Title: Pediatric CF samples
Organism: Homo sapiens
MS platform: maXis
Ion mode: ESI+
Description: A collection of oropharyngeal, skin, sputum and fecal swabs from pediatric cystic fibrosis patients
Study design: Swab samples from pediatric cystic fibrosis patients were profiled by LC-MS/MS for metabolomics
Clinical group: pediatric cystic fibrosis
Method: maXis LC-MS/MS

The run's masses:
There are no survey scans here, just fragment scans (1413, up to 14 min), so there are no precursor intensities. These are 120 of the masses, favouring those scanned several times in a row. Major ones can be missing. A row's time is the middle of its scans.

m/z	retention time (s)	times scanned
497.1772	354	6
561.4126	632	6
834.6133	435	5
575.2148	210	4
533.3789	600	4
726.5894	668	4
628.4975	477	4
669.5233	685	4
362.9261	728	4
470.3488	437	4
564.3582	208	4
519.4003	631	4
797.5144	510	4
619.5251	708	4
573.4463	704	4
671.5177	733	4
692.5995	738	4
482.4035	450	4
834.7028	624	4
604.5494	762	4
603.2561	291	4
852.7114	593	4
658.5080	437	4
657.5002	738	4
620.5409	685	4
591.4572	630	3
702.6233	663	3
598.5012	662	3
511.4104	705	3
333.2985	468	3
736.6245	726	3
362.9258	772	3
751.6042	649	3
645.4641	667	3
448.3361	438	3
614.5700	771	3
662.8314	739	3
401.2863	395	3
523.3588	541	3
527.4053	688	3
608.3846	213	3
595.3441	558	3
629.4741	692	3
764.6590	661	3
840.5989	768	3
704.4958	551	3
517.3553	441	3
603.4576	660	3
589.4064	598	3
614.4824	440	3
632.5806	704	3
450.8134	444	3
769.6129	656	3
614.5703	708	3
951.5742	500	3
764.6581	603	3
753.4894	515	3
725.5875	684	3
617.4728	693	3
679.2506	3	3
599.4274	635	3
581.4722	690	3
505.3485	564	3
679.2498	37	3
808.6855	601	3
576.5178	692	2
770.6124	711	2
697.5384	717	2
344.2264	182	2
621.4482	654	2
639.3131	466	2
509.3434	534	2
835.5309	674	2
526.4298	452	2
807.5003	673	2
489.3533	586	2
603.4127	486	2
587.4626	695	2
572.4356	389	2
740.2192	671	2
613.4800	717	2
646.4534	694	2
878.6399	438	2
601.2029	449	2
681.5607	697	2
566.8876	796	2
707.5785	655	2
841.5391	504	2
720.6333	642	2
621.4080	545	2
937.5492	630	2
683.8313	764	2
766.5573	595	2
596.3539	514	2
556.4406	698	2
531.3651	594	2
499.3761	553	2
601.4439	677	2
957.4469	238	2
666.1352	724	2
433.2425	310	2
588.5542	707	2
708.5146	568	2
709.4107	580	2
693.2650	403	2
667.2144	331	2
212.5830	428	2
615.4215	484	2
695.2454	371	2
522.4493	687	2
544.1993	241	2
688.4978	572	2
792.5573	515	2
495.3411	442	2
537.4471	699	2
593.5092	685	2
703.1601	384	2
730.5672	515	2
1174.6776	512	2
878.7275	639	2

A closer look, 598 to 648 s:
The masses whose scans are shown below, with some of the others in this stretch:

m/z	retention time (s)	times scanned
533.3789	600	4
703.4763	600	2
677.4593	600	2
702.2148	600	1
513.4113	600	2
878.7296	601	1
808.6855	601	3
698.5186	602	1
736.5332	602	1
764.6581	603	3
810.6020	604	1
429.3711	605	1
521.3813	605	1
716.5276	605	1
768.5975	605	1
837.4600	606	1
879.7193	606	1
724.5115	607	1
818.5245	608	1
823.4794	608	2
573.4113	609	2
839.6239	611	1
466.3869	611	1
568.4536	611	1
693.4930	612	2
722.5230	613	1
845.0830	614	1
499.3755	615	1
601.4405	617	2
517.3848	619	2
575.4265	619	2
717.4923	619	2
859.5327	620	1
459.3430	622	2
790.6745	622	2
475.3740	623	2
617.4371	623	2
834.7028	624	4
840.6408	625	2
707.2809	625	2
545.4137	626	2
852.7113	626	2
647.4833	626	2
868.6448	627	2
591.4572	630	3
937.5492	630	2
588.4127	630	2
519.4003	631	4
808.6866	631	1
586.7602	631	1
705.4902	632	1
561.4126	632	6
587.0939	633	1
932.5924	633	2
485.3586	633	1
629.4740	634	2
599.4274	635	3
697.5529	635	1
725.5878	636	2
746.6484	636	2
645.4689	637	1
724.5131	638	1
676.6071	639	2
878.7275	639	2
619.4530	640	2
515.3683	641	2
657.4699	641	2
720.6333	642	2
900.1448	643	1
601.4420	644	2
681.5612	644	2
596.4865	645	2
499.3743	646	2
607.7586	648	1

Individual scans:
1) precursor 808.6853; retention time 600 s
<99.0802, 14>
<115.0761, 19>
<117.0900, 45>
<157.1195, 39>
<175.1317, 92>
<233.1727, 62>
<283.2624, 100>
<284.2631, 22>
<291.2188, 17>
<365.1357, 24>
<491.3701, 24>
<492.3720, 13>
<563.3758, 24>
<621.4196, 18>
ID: Tentative composition C45H94NO10+. A better scan would help confirm this.

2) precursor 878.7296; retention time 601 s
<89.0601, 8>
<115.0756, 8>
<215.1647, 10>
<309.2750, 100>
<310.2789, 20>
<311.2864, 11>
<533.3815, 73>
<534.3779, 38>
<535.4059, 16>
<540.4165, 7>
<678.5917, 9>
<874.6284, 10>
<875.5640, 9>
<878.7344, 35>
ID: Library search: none. No confident formula. Small ions: 115.0756 C6H11O2+, 89.0601 C4H9O2+.

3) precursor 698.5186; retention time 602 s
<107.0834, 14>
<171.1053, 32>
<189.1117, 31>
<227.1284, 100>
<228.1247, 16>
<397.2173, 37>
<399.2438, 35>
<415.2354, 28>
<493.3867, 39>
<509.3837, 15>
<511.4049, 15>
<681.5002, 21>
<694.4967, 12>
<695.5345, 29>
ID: Tentative composition C39H72NO9+. This ion alone may not settle the call.

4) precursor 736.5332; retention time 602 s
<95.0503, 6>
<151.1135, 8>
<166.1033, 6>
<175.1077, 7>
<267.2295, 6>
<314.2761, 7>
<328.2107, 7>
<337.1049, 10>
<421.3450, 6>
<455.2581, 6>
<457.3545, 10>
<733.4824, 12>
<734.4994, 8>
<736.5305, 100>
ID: Tentative composition C40H75NNaO9+. This ion alone may not settle the call.

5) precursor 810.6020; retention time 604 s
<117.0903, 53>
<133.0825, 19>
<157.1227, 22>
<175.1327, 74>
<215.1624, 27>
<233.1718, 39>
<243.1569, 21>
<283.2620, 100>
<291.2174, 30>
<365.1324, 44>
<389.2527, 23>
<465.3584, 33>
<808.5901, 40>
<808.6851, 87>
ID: Tentative composition C46H85NO8P+. A better scan would help confirm this.

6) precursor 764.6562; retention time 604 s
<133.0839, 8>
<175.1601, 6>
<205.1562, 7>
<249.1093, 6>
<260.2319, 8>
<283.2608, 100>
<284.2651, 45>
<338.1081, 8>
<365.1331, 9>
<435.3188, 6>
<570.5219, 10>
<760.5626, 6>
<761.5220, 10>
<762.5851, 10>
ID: Tentative composition C43H90NO9+. A better scan would help confirm this.

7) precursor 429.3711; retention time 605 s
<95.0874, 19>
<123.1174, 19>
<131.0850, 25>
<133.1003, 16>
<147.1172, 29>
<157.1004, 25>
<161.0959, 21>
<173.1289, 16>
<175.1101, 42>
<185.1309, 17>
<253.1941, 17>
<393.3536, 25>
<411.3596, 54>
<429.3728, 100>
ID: The ion is C29H49O2+. A better scan would help confirm this.
Fragment ions: 123.1174 C9H15+; 131.0850 C10H11+; 133.1003 C10H13+; 147.1172 C11H15+; 157.1004 C12H13+; 161.0959 C11H13O+; 411.3596 C29H47O+ loss of H2O; 429.3728 C29H49O2+ (precursor)

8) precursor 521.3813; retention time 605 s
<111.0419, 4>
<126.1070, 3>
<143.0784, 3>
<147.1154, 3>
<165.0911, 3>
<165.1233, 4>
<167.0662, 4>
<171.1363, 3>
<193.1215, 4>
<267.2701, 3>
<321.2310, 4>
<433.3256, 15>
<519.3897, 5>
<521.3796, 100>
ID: Tentative composition C31H53O6+. This spectrum alone may not be enough to confirm it.

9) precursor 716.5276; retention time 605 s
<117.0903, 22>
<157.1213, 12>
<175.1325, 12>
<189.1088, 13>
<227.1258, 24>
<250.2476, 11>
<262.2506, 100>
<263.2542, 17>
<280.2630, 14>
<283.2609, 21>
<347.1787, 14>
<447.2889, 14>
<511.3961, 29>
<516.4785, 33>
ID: Tentative composition C39H74NO10+. A better scan would help confirm this.

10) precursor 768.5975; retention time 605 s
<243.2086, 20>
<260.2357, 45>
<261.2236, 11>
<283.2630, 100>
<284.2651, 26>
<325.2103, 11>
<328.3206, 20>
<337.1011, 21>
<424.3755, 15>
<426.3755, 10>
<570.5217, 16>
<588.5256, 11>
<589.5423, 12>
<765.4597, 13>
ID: Tentatively the lipid HexCer 38:3;O3 (C44H81NO9, [M+H]+). A better scan would help confirm this.
Fragment ions: 260.2357 C18H30N+; 283.2630 C18H35O2+; 328.3206 C20H42NO2+; 424.3755 C26H50NO3+; 570.5217 C38H68NO2+; 588.5256 C42H68O+•; 589.5423 C38H71NO3+•

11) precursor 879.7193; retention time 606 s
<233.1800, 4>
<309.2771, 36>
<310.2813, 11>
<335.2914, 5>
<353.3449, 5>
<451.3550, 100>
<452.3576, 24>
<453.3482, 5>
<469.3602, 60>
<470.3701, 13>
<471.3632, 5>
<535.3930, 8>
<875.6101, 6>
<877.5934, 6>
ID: Tentative composition C58H96NaO4+. A better scan would help confirm this.
Fragment ions: 335.2914 C20H40NaO2+; 470.3701 C29H51NaO3+•

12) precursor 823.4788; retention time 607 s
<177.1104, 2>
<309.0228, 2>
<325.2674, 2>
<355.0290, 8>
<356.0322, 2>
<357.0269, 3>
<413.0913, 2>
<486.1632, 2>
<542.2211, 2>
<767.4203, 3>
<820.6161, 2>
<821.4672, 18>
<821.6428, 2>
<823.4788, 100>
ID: Tentative composition C42H72NaO14+. A better scan would help confirm this.

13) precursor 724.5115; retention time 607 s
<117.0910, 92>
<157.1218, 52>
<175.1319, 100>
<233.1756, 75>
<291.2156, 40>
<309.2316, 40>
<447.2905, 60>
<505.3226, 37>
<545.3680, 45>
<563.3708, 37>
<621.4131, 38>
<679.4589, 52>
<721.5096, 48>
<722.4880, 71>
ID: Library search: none. No confident formula. Small ions: 157.1218 C9H17O2+, 117.0910 C6H13O2+.

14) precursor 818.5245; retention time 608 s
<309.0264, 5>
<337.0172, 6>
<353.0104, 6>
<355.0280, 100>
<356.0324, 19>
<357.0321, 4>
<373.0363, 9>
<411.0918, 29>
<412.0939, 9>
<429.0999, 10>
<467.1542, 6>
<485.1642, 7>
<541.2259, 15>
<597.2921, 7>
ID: Tentative composition C42H76NO14+. This ion alone may not settle the call.
Fragment ions: 337.0172 C14H9O10+; 355.0280 C14H11O11+; 411.0918 C18H19O11+; 429.0999 C18H21O12+

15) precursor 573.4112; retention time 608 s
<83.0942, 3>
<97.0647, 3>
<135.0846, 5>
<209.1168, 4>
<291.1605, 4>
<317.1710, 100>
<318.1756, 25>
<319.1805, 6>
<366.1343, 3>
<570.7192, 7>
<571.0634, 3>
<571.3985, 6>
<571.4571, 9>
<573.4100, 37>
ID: Tentative composition C33H58NaO6+. A better scan would help confirm this.
Fragment ions: 317.1710 C17H26NaO4+; 573.4100 C33H58NaO6+ (precursor)

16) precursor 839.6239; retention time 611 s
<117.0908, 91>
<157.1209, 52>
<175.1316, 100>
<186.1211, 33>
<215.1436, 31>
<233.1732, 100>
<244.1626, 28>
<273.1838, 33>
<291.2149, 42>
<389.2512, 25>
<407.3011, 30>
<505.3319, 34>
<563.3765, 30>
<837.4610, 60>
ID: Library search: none. No confident formula. Small ions: 117.0908 C6H13O2+.

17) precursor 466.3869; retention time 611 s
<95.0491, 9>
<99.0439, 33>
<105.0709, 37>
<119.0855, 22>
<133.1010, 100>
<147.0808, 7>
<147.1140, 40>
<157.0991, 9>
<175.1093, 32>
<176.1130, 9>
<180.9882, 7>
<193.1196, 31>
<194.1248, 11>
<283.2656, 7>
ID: The ion is C28H52NO4+. A better scan would help confirm this.
Fragment ions: 95.0491 C6H7O+; 99.0439 C5H7O2+; 119.0855 C9H11+; 133.1010 C10H13+; 147.0808 C10H11O+

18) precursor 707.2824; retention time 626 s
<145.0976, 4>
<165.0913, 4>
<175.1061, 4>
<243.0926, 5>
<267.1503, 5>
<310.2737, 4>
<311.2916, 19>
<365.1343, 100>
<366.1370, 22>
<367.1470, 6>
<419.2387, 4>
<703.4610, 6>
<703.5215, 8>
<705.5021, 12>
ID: Tentative composition C40H44NaO10+. A better scan would help confirm this.
Fragment ions: 165.0913 C10H13O2+; 365.1343 C20H22NaO5+; 367.1470 C29H19+

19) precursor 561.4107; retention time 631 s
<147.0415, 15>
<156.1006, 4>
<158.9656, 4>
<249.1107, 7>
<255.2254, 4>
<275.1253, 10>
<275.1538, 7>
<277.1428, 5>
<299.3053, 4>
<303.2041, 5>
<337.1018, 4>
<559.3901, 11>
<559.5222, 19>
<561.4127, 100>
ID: Tentative composition C34H57O6+. A better scan would help confirm this.

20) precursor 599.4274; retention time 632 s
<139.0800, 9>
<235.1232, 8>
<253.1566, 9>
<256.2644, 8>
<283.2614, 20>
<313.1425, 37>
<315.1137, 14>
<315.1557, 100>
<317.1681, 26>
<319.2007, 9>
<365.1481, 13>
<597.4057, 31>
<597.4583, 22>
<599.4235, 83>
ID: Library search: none. No confident formula.

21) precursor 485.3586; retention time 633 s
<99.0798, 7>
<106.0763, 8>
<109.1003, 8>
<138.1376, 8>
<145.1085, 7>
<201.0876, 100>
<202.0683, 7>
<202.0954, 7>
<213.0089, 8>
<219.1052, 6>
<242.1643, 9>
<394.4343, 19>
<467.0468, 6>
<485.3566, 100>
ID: C29H50NaO4+; most likely C29H50O4 as [M+Na]+. No structure assigned. This ion alone may not settle the call.
Fragment ions: 99.0798 C6H11O+; 109.1003 C8H13+; 201.0876 C11H14NaO2+; 485.3566 C29H50NaO4+ (precursor)

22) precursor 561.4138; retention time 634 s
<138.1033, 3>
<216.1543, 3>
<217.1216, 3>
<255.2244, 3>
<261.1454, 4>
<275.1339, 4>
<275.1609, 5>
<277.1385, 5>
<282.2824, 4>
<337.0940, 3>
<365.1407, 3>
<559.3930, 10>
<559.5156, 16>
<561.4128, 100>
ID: Tentative composition C34H57O6+. A better scan would help confirm this.

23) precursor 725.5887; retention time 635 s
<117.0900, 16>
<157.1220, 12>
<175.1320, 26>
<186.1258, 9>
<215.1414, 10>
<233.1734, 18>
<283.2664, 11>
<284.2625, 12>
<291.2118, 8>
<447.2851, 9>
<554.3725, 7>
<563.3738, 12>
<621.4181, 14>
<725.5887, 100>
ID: Tentative composition C43H81O8+.

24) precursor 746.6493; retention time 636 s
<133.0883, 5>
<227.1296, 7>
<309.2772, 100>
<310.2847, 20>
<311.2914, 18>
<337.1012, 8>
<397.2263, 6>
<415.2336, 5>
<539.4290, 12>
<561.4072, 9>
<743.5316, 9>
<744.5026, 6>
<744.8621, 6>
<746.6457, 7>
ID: Tentative composition C43H88NO8+. This ion alone may not settle the call.
Fragment ions: 309.2772 C20H37O2+; 746.6457 C43H88NO8+ (precursor)

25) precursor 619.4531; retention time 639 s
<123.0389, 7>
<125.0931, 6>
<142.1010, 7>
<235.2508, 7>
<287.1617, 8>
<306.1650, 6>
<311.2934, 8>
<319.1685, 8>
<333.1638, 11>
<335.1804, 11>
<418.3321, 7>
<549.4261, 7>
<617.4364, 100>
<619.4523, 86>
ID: Tentative composition C35H64NaO7+.

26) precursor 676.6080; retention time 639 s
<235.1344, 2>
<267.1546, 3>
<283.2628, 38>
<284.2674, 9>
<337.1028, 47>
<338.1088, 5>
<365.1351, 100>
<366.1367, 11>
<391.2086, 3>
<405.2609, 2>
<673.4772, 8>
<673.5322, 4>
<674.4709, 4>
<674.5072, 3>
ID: Tentative composition C39H82NO7+.

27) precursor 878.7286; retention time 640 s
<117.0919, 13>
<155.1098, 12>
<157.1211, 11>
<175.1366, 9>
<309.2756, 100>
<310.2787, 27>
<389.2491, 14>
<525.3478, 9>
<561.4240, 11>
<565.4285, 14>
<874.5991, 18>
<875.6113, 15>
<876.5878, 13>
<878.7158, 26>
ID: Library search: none. No confident formula.

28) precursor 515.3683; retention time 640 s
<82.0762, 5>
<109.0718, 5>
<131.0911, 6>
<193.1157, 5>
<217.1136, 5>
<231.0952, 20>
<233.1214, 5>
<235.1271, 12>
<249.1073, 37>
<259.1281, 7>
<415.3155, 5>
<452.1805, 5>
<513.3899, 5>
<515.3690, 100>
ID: Tentative composition C30H52NaO5+. A better scan would help confirm this.

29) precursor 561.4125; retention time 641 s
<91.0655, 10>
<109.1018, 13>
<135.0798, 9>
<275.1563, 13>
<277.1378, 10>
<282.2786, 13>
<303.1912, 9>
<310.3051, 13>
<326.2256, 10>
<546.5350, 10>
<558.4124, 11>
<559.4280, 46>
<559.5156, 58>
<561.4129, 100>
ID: Tentative composition C34H57O6+. A better scan would help confirm this.

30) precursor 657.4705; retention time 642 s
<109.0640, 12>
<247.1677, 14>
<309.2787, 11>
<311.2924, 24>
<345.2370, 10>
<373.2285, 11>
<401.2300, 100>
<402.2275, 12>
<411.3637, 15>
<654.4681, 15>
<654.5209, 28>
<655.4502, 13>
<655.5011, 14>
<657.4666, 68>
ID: Tentative composition C40H65O7+. A better scan would help confirm this.
Fragment ions: 109.0640 C7H9O+; 247.1677 C16H23O2+; 309.2787 C20H37O2+; 311.2924 C20H39O2+; 401.2300 C24H33O5+; 657.4666 C40H65O7+ (precursor)

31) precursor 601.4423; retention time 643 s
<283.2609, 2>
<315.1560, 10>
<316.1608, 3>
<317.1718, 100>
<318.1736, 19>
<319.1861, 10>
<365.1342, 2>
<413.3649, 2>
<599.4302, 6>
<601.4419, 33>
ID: Tentative composition C37H61O6+. A better scan would help confirm this.

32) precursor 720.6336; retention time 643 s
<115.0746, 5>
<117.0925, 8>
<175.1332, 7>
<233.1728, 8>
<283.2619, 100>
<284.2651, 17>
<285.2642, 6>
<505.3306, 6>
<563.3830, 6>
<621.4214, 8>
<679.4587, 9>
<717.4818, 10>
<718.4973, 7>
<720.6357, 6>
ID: Tentative composition C41H86NO8+.
Fragment ions: 115.0746 C6H11O2+; 175.1332 C9H19O3+; 283.2619 C18H35O2+; 720.6357 C41H86NO8+ (precursor)

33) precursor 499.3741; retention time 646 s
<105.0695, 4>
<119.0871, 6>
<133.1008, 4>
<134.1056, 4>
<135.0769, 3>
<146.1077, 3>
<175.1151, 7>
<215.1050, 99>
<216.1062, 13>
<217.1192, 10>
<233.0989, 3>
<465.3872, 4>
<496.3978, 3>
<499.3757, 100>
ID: Tentative composition C30H52NaO4+. A better scan would help confirm this.
Fragment ions: 215.1050 C14H15O2+; 217.1192 C12H18NaO2+; 499.3757 C30H52NaO4+ (precursor)
Ranked candidates for C30H52O4 [M+Na]+: 0.18 Panaxatriol, CC1(C)CCCC(C)(C2CCC3(C)C2C(O)CC2C4(C)CCC(O)C(C)(C)C4C(O)CC23C)O1; 0.04 CC(C)(O)C1CCC(C)(C2CCC3(C)C2C(O)CC2C4(C)CCC(O)C(C)(C)C4CCC23C)O1; 0.78 something else

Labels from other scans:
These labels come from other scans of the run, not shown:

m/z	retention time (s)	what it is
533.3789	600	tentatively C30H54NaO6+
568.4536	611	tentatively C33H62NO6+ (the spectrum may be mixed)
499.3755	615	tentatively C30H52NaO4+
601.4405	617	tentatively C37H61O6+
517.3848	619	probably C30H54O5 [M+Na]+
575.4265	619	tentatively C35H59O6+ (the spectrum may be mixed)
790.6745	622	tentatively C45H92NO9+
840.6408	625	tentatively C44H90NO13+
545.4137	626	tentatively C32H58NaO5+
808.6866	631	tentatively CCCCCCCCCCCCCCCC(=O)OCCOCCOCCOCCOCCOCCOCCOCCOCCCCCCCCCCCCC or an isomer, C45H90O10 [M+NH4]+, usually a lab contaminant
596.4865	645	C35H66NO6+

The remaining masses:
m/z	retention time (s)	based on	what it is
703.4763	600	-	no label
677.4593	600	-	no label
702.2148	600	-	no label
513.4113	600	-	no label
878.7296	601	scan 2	no label
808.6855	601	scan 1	tentatively C45H94NO10+
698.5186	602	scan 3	tentatively C39H72NO9+
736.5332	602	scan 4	tentatively C40H75NNaO9+
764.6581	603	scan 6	tentatively C43H90NO9+
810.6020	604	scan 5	tentatively C46H85NO8P+
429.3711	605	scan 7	probably C29H49O2+
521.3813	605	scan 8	tentatively C31H53O6+
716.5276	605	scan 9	tentatively C39H74NO10+
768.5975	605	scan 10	tentatively HexCer 38:3;O3, C44H81NO9 [M+H]+
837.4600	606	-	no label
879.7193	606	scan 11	tentatively C58H96NaO4+
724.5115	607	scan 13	no label
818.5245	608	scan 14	tentatively C42H76NO14+
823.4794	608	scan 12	tentatively C42H72NaO14+
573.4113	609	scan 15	tentatively C33H58NaO6+
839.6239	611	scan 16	no label
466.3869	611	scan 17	probably C28H52NO4+
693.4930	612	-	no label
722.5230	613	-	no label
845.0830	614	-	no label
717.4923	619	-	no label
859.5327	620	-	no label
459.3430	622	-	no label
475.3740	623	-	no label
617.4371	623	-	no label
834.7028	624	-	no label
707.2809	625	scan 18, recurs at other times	tentatively C40H44NaO10+ (perhaps background, or a peak's tail)
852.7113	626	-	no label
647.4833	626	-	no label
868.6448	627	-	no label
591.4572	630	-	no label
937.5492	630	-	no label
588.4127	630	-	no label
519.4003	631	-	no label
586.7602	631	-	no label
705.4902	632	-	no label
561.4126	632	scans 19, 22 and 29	tentatively C34H57O6+
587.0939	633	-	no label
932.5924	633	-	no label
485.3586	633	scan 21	probably C29H50O4 [M+Na]+
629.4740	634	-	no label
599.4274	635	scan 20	no label
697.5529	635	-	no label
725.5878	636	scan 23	tentatively C43H81O8+
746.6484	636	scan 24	tentatively C43H88NO8+
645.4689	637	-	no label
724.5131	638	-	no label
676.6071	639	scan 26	tentatively C39H82NO7+
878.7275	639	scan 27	no label
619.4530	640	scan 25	tentatively C35H64NaO7+
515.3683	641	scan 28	tentatively C30H52NaO5+
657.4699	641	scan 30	tentatively C40H65O7+
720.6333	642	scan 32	tentatively C41H86NO8+
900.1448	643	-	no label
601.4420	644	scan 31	tentatively C37H61O6+
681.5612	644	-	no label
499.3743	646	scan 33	tentatively C30H52NaO4+
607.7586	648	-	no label